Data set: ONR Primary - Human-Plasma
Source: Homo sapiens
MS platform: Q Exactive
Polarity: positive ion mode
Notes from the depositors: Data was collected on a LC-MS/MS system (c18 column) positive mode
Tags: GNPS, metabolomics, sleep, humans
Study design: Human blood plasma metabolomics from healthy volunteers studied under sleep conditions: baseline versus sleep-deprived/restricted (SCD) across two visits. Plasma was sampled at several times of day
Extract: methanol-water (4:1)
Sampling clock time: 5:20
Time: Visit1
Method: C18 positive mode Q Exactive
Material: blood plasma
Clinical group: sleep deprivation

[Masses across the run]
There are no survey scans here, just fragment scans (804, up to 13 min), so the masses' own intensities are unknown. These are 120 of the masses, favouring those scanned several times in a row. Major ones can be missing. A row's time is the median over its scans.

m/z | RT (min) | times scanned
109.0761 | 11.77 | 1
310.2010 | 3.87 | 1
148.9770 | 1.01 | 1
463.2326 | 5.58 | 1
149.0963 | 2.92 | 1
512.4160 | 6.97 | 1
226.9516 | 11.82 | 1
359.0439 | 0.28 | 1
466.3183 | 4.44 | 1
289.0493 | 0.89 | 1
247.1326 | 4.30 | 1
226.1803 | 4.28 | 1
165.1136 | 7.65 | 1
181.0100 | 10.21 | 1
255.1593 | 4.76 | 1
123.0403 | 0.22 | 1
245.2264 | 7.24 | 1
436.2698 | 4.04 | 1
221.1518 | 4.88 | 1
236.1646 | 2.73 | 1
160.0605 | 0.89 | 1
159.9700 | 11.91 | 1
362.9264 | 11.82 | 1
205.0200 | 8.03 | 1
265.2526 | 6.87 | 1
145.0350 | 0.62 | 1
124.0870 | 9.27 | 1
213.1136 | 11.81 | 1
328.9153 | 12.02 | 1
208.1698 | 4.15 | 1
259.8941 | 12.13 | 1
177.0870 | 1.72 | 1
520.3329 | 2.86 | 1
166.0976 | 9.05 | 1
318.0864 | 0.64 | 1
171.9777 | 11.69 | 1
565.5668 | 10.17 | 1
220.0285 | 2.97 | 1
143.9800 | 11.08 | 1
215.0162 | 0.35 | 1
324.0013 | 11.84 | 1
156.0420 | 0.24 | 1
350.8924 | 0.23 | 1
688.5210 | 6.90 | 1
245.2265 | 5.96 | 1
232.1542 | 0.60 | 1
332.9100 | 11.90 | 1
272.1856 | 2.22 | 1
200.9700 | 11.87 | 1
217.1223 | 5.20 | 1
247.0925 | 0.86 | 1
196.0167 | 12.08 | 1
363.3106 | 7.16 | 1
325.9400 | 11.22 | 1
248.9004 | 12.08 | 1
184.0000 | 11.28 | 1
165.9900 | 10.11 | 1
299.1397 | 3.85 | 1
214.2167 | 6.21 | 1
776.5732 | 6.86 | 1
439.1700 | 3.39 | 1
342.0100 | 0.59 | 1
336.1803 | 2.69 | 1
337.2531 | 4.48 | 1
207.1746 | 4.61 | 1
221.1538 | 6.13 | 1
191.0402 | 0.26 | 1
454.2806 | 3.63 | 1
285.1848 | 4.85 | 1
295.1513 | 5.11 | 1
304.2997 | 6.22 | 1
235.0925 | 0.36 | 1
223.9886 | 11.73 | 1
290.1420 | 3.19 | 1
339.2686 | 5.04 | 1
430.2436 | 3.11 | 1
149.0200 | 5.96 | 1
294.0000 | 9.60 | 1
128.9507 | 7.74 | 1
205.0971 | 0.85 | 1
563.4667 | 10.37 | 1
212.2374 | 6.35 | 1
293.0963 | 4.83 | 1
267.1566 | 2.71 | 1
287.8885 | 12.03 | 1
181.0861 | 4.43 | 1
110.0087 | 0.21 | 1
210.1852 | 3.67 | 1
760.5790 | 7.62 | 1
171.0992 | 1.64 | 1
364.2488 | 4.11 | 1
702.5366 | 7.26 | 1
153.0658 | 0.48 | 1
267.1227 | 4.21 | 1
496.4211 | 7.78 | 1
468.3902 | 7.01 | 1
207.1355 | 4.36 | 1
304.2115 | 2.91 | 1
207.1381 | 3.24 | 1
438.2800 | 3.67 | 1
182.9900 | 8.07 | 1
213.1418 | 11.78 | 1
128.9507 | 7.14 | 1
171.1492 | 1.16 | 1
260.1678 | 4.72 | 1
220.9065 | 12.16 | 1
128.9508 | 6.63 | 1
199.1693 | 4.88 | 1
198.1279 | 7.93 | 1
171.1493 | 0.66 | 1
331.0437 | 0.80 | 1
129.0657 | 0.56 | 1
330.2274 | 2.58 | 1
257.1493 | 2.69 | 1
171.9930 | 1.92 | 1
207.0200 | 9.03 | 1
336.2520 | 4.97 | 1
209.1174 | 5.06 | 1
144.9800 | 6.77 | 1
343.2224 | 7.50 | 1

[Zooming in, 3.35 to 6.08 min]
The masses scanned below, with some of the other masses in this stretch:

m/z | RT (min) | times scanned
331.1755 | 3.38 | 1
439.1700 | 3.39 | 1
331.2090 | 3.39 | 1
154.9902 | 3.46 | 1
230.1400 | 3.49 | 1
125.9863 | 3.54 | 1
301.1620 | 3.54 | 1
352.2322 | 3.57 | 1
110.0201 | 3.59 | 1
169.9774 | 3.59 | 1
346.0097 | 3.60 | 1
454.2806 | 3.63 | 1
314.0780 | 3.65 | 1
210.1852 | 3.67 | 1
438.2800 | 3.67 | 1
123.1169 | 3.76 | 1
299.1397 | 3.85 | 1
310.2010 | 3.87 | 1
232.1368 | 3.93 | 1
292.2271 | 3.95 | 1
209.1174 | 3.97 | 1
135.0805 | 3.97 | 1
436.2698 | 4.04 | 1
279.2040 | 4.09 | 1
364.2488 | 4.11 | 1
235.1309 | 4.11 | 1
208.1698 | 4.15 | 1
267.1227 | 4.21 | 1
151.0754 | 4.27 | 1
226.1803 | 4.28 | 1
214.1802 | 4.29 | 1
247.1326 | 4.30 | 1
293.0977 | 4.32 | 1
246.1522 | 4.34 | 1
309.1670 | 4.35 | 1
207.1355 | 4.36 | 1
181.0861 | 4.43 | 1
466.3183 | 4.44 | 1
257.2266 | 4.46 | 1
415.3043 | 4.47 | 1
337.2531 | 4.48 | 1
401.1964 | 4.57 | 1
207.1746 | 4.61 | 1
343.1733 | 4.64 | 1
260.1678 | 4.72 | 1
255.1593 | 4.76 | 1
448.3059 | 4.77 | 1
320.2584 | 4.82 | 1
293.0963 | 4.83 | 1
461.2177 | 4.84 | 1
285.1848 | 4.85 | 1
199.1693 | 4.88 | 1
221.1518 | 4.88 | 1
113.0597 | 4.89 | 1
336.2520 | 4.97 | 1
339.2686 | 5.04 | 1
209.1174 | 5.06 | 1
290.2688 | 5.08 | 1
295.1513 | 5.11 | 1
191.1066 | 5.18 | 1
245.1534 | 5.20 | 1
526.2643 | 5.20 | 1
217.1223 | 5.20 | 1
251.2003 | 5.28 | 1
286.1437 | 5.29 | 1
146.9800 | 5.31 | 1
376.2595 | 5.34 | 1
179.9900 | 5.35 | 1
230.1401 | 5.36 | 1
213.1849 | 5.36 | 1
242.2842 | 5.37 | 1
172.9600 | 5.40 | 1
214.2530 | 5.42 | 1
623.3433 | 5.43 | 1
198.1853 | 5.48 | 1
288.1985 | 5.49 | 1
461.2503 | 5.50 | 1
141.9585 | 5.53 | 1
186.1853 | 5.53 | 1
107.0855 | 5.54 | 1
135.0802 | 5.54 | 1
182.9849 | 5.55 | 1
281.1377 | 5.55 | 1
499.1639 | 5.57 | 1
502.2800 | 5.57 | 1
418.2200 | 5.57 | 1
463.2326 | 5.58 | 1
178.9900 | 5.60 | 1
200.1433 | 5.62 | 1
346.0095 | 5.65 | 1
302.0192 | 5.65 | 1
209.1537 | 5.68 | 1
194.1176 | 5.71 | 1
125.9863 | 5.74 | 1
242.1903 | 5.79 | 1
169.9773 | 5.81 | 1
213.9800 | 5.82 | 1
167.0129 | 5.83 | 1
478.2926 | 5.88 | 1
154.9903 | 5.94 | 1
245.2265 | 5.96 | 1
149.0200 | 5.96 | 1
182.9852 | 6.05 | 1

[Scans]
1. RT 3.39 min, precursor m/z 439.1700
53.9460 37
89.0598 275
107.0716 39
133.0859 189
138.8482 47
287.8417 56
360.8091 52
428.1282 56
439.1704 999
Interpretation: Low-mass fragments fit 133.0859 C6H13O3+, 89.0598 C4H9O2+. Possible markers: 133.0859 (polyethylene glycol unit), 89.0598 (polyethylene glycol unit).

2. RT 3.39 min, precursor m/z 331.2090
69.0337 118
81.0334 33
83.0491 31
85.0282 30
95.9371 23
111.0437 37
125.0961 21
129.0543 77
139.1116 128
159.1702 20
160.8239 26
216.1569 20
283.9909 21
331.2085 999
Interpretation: [M+Na]+ of C15H32O6; best candidate, uncertain: PPG (5), CC(O)COC(C)COC(C)COC(C)COC(C)CO. This ion alone may not settle the call. Confidence 0.70.
Annotated peaks:
69.0337 C4H5O+
81.0334 C5H5O+
83.0491 C5H7O+
85.0282 C4H5O2+
111.0437 C6H7O2+
125.0961 C8H13O+
129.0543 C6H9O3+
139.1116 C9H15O+
331.2085 C15H32NaO6+ (precursor)

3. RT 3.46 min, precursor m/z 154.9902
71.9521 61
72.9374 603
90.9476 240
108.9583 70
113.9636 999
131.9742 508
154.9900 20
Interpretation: Reads as inorganic or metal-containing ion. Confidence 0.80.

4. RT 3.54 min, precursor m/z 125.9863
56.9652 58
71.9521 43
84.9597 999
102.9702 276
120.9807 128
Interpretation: Likely calcium adduct ion: CaC3H4NO2+. Confidence 0.65.

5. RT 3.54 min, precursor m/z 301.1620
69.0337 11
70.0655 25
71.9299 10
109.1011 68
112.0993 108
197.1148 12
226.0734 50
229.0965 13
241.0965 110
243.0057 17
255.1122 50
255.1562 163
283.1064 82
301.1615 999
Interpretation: Precursor loses CH2O2 to 255.1562. Low-mass fragments fit 109.1011 C8H13+, 70.0655 C4H8N+, 69.0337 C4H5O+. Possible markers: 70.0655 (proline immonium).

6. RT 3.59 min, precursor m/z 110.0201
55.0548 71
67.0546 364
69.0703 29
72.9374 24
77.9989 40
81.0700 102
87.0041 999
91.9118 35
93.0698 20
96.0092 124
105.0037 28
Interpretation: Reads as inorganic or metal-containing ion. A better scan would help confirm this. Confidence 0.90.

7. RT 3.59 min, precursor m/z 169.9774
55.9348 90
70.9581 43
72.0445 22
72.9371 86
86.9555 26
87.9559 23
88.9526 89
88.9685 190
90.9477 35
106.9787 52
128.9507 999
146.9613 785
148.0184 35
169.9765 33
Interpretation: Reads as inorganic or metal-containing ion. Confidence 0.80.

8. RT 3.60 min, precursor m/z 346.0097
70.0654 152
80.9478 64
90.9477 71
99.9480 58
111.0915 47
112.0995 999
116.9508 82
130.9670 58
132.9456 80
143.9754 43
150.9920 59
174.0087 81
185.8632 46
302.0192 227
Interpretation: Precursor loses CO2 to 302.0192. Low-mass fragments fit 70.0654 C4H8N+. Possible markers: 70.0654 (proline immonium).

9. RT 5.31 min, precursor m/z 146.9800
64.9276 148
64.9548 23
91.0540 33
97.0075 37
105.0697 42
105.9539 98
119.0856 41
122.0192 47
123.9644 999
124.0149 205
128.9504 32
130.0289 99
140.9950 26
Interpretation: Reads as inorganic or metal-containing ion. A better scan would help confirm this. Confidence 0.78.

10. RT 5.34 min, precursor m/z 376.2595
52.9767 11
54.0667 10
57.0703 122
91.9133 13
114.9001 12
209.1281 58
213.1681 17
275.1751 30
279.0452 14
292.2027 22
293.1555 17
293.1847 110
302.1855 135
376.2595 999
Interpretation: Likely CC(C)(C)C(=O)Nc1cc(NC(=O)C(C)(C)C)cc(NC(=O)C(C)(C)C)c1 (C21H33N3O3, [M+H]+). Confidence 0.74.
Candidates for C21H33N3O3 [M+H]+, with the chance of each:
CC(C)(C)C(=O)Nc1cc(NC(=O)C(C)(C)C)cc(NC(=O)C(C)(C)C)c1, p=74%
other, p=26%
Annotated peaks:
57.0703 C4H9+ (*C(C)(C)C)
209.1281 C11H17N2O2+
275.1751 C16H23N2O2+ (*c1cc(NC(=O)C(C)(C)C)cc(NC(=O)C(C)(C)C)c1)
292.2027 C16H26N3O2+ (*Nc1cc(NC(=O)C(C)(C)C)cc(NC(=O)C(C)(C)C)c1)
302.1855 C17H24N3O2+ loss of C4H10O
376.2595 C21H34N3O3+ (precursor)

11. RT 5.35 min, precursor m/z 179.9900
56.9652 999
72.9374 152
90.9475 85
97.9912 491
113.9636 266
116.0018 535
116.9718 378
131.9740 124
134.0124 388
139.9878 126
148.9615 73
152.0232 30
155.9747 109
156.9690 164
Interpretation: Reads as inorganic or metal-containing ion. Confidence 0.80.

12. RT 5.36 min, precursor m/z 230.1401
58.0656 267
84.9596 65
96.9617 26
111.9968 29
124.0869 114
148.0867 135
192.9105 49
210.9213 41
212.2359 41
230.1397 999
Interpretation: C12H16N5+; most likely C12H15N5 as [M+H]+. No structure assigned. A better scan would help confirm this. Confidence 0.83.
Annotated peaks:
58.0656 C3H8N+
124.0869 C6H10N3+
148.0867 C8H10N3+ loss of C4H6N2
230.1397 C12H16N5+ (precursor)

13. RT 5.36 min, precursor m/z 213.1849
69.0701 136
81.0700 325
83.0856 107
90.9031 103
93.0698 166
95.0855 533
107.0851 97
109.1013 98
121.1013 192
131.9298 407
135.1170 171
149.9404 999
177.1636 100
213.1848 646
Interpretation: C13H25O2+; most likely C13H24O2 as [M+H]+. No structure assigned.

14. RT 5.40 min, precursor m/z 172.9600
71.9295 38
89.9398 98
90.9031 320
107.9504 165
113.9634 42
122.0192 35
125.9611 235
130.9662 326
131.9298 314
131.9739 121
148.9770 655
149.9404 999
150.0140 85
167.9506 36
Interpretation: Reads as inorganic or metal-containing ion. Confidence 0.80.

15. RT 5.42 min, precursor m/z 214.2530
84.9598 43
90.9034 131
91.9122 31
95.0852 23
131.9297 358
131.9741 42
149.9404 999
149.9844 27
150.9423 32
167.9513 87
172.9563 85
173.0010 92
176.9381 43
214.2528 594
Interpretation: Tentative composition C14H32N+. Much of the strong signal is not assigned to this ion.

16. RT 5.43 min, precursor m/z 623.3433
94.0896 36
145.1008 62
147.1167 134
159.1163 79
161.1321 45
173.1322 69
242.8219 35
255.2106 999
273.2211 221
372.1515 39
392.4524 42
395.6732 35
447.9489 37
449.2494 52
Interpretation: C33H51O11+; most likely C33H50O11 as [M+H]+. No structure assigned. Confidence 0.84. Class: Steroids and steroid derivatives.
Annotated peaks:
145.1008 C11H13+
147.1167 C11H15+
159.1163 C12H15+
161.1321 C12H17+
173.1322 C13H17+
255.2106 C19H27+
273.2211 C19H29O+

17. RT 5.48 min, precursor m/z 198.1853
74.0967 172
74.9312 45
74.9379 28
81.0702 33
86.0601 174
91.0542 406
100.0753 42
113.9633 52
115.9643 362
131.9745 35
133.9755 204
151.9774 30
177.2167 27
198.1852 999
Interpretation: Ion formula C12H24NO+; adduct and structure open. A better scan would help confirm this. Confidence 0.97.
Annotated peaks:
74.0967 C4H12N+
81.0702 C6H9+
86.0601 C4H8NO+
91.0542 C7H7+
100.0753 C5H10NO+ loss of C7H14
198.1852 C12H24NO+ (precursor)

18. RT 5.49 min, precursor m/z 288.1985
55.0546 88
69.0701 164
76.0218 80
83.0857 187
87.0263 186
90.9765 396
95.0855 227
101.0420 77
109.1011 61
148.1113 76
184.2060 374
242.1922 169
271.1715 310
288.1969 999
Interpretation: Precursor loses NH3 to 271.1715, CH2O2 to 242.1922. Low-mass fragments fit 109.1011 C8H13+, 95.0855 C7H11+, 83.0857 C6H11+, 69.0701 C5H9+, 55.0546 C4H7+.

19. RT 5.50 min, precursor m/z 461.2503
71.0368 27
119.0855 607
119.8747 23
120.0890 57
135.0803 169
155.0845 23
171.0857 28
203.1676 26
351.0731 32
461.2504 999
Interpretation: Tentative composition C24H38NaO7+. A better scan would help confirm this. Confidence 0.71.
Annotated peaks:
119.0855 C9H11+
135.0803 C9H11O+
461.2504 C24H38NaO7+ (precursor)

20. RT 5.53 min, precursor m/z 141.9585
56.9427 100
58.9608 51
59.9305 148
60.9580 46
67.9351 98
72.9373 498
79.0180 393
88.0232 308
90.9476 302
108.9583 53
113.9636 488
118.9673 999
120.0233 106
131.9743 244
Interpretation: Reads as inorganic or metal-containing ion. Confidence 0.80.

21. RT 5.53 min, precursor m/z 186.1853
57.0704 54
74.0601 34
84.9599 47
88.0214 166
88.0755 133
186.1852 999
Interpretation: C11H24NO+; most likely C11H23NO as [M+H]+. No structure assigned. Confidence 0.89.
Candidates for C11H23NO [M+H]+, with the chance of each:
N-heptan-2-yl-2-methylpropanamide, CCCCCC(C)NC(=O)C(C)C, p=12%
other, p=88%
Annotated peaks:
57.0704 C4H9+
74.0601 C3H8NO+
88.0755 C4H10NO+ loss of C7H14
186.1852 C11H24NO+ (precursor)

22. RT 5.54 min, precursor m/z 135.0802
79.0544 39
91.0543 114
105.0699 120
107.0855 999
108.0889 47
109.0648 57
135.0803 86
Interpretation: C9H11O+; most likely C9H10O as [M+H]+. No structure assigned. Confidence 0.88.
Candidates for C9H10O [M+H]+, with the chance of each:
3,4-Dimethylbenzaldehyde, Cc1ccc(C=O)cc1C, p=15%
2,4-Dimethylbenzaldehyde, Cc1ccc(C=O)c(C)c1, p=7%
3,5-Dimethylbenzaldehyde, Cc1cc(C)cc(C=O)c1, p=4%
other, p=74%
Annotated peaks:
91.0543 C7H7+ loss of C2H4O
105.0699 C8H9+ loss of CH2O
107.0855 C8H11+ loss of CO
109.0648 C7H9O+ loss of C2H2
135.0803 C9H11O+ (precursor)

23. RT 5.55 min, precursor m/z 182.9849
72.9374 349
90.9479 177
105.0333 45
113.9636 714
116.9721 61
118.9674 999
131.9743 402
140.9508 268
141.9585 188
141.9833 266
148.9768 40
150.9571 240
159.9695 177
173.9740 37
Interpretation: Reads as inorganic or metal-containing ion. Confidence 0.80.

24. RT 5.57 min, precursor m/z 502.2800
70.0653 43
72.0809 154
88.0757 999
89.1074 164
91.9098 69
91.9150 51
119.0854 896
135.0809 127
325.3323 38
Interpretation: Low-mass fragments fit 135.0809 C9H11O+, 119.0854 C9H11+, 89.1074 C4H13N2+, 88.0757 C4H10NO+, 72.0809 C4H10N+.

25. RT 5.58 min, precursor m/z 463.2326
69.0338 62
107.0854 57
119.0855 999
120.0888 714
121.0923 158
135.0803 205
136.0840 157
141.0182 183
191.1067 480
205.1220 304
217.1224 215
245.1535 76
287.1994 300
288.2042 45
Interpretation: Tentative composition C25H35O8+. A better scan would help confirm this. Confidence 0.83.
Annotated peaks:
69.0338 C4H5O+
107.0854 C8H11+
119.0855 C9H11+
135.0803 C9H11O+
141.0182 C6H5O4+
191.1067 C12H15O2+
205.1220 C13H17O2+
217.1224 C14H17O2+
245.1535 C16H21O2+

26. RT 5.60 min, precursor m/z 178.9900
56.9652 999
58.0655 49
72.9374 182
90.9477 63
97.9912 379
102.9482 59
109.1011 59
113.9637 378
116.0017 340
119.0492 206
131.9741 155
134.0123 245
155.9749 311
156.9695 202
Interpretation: Reads as inorganic or metal-containing ion. Confidence 0.80.

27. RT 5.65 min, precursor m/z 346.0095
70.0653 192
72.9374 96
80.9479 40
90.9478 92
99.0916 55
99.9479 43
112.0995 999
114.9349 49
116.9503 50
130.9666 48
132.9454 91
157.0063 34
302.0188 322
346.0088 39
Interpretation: Precursor loses CO2 to 302.0188. Low-mass fragments fit 99.0916 C5H11N2+, 70.0653 C4H8N+. Possible markers: 70.0653 (proline immonium).

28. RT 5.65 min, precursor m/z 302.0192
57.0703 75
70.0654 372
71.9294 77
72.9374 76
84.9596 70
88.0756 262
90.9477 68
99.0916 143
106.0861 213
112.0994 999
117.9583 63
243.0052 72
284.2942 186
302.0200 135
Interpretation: Reads as inorganic or metal-containing ion. A better scan would help confirm this. Confidence 0.78.

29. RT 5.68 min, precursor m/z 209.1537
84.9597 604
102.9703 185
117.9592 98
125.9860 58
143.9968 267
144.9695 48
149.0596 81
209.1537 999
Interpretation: Tentative composition C13H21O2+. A better scan would help confirm this. Much of the strong signal is not assigned to this ion.

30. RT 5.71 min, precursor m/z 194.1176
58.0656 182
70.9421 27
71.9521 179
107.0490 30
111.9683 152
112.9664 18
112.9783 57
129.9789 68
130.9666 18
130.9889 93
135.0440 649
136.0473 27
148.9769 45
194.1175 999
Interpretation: C11H16NO2+; most likely C11H16NO2 as [M]+. No structure assigned. Confidence 0.81.
Candidates for C11H16NO2 [M]+, with the chance of each:
(4-carboxyphenyl)methyl-trimethylazanium, C[N+](C)(C)Cc1ccc(C(=O)O)cc1, p=48%
(3-carboxyphenyl)methyl-trimethylazanium, C[N+](C)(C)Cc1cccc(C(=O)O)c1, p=3%
other, p=49%
Annotated peaks:
58.0656 C3H8N+
107.0490 C7H7O+ loss of C4H9NO
135.0440 C8H7O2+ loss of C3H9N
194.1175 C11H16NO2+ (precursor)

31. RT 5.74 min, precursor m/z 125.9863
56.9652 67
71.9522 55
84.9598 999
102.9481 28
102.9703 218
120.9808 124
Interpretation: Likely calcium adduct ion: CaC3H4NO2+. Confidence 0.65.

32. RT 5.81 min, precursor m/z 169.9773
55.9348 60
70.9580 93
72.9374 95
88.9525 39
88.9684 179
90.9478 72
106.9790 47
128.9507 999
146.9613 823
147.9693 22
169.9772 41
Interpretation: Reads as inorganic or metal-containing ion. Confidence 0.80.

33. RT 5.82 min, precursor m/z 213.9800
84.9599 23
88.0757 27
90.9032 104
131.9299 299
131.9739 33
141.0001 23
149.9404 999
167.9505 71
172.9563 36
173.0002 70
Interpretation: Reads as inorganic or metal-containing ion. Confidence 0.80.

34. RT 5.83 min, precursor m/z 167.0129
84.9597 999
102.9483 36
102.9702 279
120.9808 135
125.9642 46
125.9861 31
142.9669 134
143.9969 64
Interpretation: Reads as inorganic or metal-containing ion. Confidence 0.80.

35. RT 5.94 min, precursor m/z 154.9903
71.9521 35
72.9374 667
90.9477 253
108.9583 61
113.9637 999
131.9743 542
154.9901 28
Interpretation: Reads as inorganic or metal-containing ion. Confidence 0.80.

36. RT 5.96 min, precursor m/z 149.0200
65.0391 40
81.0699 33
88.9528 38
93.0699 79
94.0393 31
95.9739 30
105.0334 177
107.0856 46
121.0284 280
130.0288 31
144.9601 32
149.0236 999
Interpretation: No annotation.

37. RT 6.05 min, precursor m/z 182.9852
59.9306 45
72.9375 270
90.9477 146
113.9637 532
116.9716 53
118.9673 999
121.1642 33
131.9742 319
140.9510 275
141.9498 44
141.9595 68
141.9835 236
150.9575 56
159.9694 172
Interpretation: Reads as inorganic or metal-containing ion. Confidence 0.80.

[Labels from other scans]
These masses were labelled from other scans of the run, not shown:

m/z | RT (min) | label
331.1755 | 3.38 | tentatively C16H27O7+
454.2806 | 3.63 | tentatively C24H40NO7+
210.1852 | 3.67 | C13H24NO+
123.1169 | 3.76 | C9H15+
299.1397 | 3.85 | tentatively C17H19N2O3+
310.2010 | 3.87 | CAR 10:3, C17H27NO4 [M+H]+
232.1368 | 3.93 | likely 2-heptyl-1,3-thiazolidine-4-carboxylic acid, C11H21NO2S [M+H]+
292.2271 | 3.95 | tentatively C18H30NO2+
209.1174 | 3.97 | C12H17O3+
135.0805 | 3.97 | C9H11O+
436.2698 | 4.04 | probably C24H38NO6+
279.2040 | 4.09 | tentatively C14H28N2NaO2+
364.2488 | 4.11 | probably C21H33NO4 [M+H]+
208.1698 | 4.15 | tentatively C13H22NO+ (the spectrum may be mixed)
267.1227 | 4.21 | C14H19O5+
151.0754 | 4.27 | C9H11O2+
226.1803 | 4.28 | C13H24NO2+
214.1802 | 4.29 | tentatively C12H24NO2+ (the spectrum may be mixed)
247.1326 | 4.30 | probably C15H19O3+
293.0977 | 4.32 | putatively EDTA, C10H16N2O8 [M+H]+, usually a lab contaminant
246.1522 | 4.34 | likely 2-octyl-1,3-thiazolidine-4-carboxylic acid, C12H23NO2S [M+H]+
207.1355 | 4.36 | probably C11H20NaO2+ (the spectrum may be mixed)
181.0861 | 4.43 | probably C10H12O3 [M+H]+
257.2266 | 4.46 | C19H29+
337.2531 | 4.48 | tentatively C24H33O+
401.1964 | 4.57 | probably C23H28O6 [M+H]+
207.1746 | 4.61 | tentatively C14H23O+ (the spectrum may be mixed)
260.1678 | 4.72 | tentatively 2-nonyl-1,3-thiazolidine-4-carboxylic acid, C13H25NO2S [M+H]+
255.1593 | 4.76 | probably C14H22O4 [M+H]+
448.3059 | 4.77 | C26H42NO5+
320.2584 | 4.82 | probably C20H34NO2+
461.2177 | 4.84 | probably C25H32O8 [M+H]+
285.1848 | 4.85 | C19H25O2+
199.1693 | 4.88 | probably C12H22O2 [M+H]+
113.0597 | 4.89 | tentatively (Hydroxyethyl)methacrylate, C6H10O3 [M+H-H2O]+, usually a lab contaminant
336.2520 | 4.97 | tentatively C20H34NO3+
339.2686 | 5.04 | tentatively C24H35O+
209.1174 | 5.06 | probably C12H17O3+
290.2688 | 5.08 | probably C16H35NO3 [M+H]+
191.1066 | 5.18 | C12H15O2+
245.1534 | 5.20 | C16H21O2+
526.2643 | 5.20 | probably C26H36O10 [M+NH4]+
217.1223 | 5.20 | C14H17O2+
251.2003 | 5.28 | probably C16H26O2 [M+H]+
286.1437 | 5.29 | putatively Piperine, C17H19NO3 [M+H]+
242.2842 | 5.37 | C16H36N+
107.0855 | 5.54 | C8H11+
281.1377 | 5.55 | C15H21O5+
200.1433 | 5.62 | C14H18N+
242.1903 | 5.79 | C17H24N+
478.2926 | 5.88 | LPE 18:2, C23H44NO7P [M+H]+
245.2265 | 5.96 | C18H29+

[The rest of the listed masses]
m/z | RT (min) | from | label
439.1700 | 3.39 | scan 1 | unknown
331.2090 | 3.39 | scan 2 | tentatively PPG (5), C15H32O6 [M+Na]+, usually a lab contaminant
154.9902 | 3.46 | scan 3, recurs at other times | probably an inorganic or metal-containing ion (perhaps background, or a peak's tail)
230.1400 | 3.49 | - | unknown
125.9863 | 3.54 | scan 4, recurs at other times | probably a calcium adduct ion (perhaps background, or a peak's tail)
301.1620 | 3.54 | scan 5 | unknown
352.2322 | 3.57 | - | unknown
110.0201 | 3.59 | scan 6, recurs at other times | probably an inorganic or metal-containing ion (perhaps background, or a peak's tail)
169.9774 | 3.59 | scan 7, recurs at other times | probably an inorganic or metal-containing ion (perhaps background, or a peak's tail)
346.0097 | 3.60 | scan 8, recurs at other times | unknown (perhaps background, or a peak's tail)
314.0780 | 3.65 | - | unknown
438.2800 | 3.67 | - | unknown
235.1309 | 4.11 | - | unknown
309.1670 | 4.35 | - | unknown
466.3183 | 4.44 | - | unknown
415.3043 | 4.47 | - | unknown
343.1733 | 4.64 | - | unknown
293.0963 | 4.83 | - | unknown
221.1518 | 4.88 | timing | probably [M+Na]+ of the molecule that gives 199.1693 (C12H22O2)
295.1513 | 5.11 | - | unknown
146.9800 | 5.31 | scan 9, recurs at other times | probably an inorganic or metal-containing ion (perhaps background, or a peak's tail)
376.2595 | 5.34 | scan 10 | likely CC(C)(C)C(=O)Nc1cc(NC(=O)C(C)(C)C)cc(NC(=O)C(C)(C)C)c1, C21H33N3O3 [M+H]+, usually a lab contaminant
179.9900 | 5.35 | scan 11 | probably an inorganic or metal-containing ion
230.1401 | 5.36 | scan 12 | probably C12H15N5 [M+H]+
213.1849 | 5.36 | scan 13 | probably C13H24O2 [M+H]+
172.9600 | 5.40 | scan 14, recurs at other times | probably an inorganic or metal-containing ion (perhaps background, or a peak's tail)
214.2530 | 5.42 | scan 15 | tentatively C14H32N+ (the spectrum may be mixed)
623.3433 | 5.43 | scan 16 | probably C33H50O11 [M+H]+
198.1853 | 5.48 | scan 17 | probably C12H24NO+
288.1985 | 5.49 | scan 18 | unknown
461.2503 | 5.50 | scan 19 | tentatively C24H38NaO7+
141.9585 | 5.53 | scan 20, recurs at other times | probably an inorganic or metal-containing ion (perhaps background, or a peak's tail)
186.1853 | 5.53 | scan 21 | probably C11H23NO [M+H]+
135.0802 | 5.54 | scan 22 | probably C9H10O [M+H]+
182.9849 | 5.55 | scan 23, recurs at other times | probably an inorganic or metal-containing ion (perhaps background, or a peak's tail)
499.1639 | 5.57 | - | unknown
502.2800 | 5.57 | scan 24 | unknown
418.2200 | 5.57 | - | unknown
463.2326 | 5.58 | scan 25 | tentatively C25H35O8+
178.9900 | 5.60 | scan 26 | probably an inorganic or metal-containing ion
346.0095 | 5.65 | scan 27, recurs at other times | unknown (perhaps background, or a peak's tail)
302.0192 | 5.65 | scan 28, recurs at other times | probably an inorganic or metal-containing ion (perhaps background, or a peak's tail)
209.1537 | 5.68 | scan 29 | tentatively C13H21O2+ (the spectrum may be mixed)
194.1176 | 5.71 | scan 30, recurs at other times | probably C11H16NO2 [M]+ (perhaps background, or a peak's tail)
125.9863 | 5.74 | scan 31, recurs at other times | probably a calcium adduct ion (perhaps background, or a peak's tail)
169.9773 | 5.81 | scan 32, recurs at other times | probably an inorganic or metal-containing ion (perhaps background, or a peak's tail)
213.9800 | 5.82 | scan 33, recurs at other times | probably an inorganic or metal-containing ion (perhaps background, or a peak's tail)
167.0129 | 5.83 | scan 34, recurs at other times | probably an inorganic or metal-containing ion (perhaps background, or a peak's tail)
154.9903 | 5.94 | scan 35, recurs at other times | probably an inorganic or metal-containing ion (perhaps background, or a peak's tail)
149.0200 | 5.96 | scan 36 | unknown
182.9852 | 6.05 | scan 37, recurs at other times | probably an inorganic or metal-containing ion (perhaps background, or a peak's tail)

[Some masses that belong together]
- At 4.88 min, 2 masses probably come from one molecule, C12H22O2: 199.1693 [M+H]+ and 221.1518 [M+Na]+.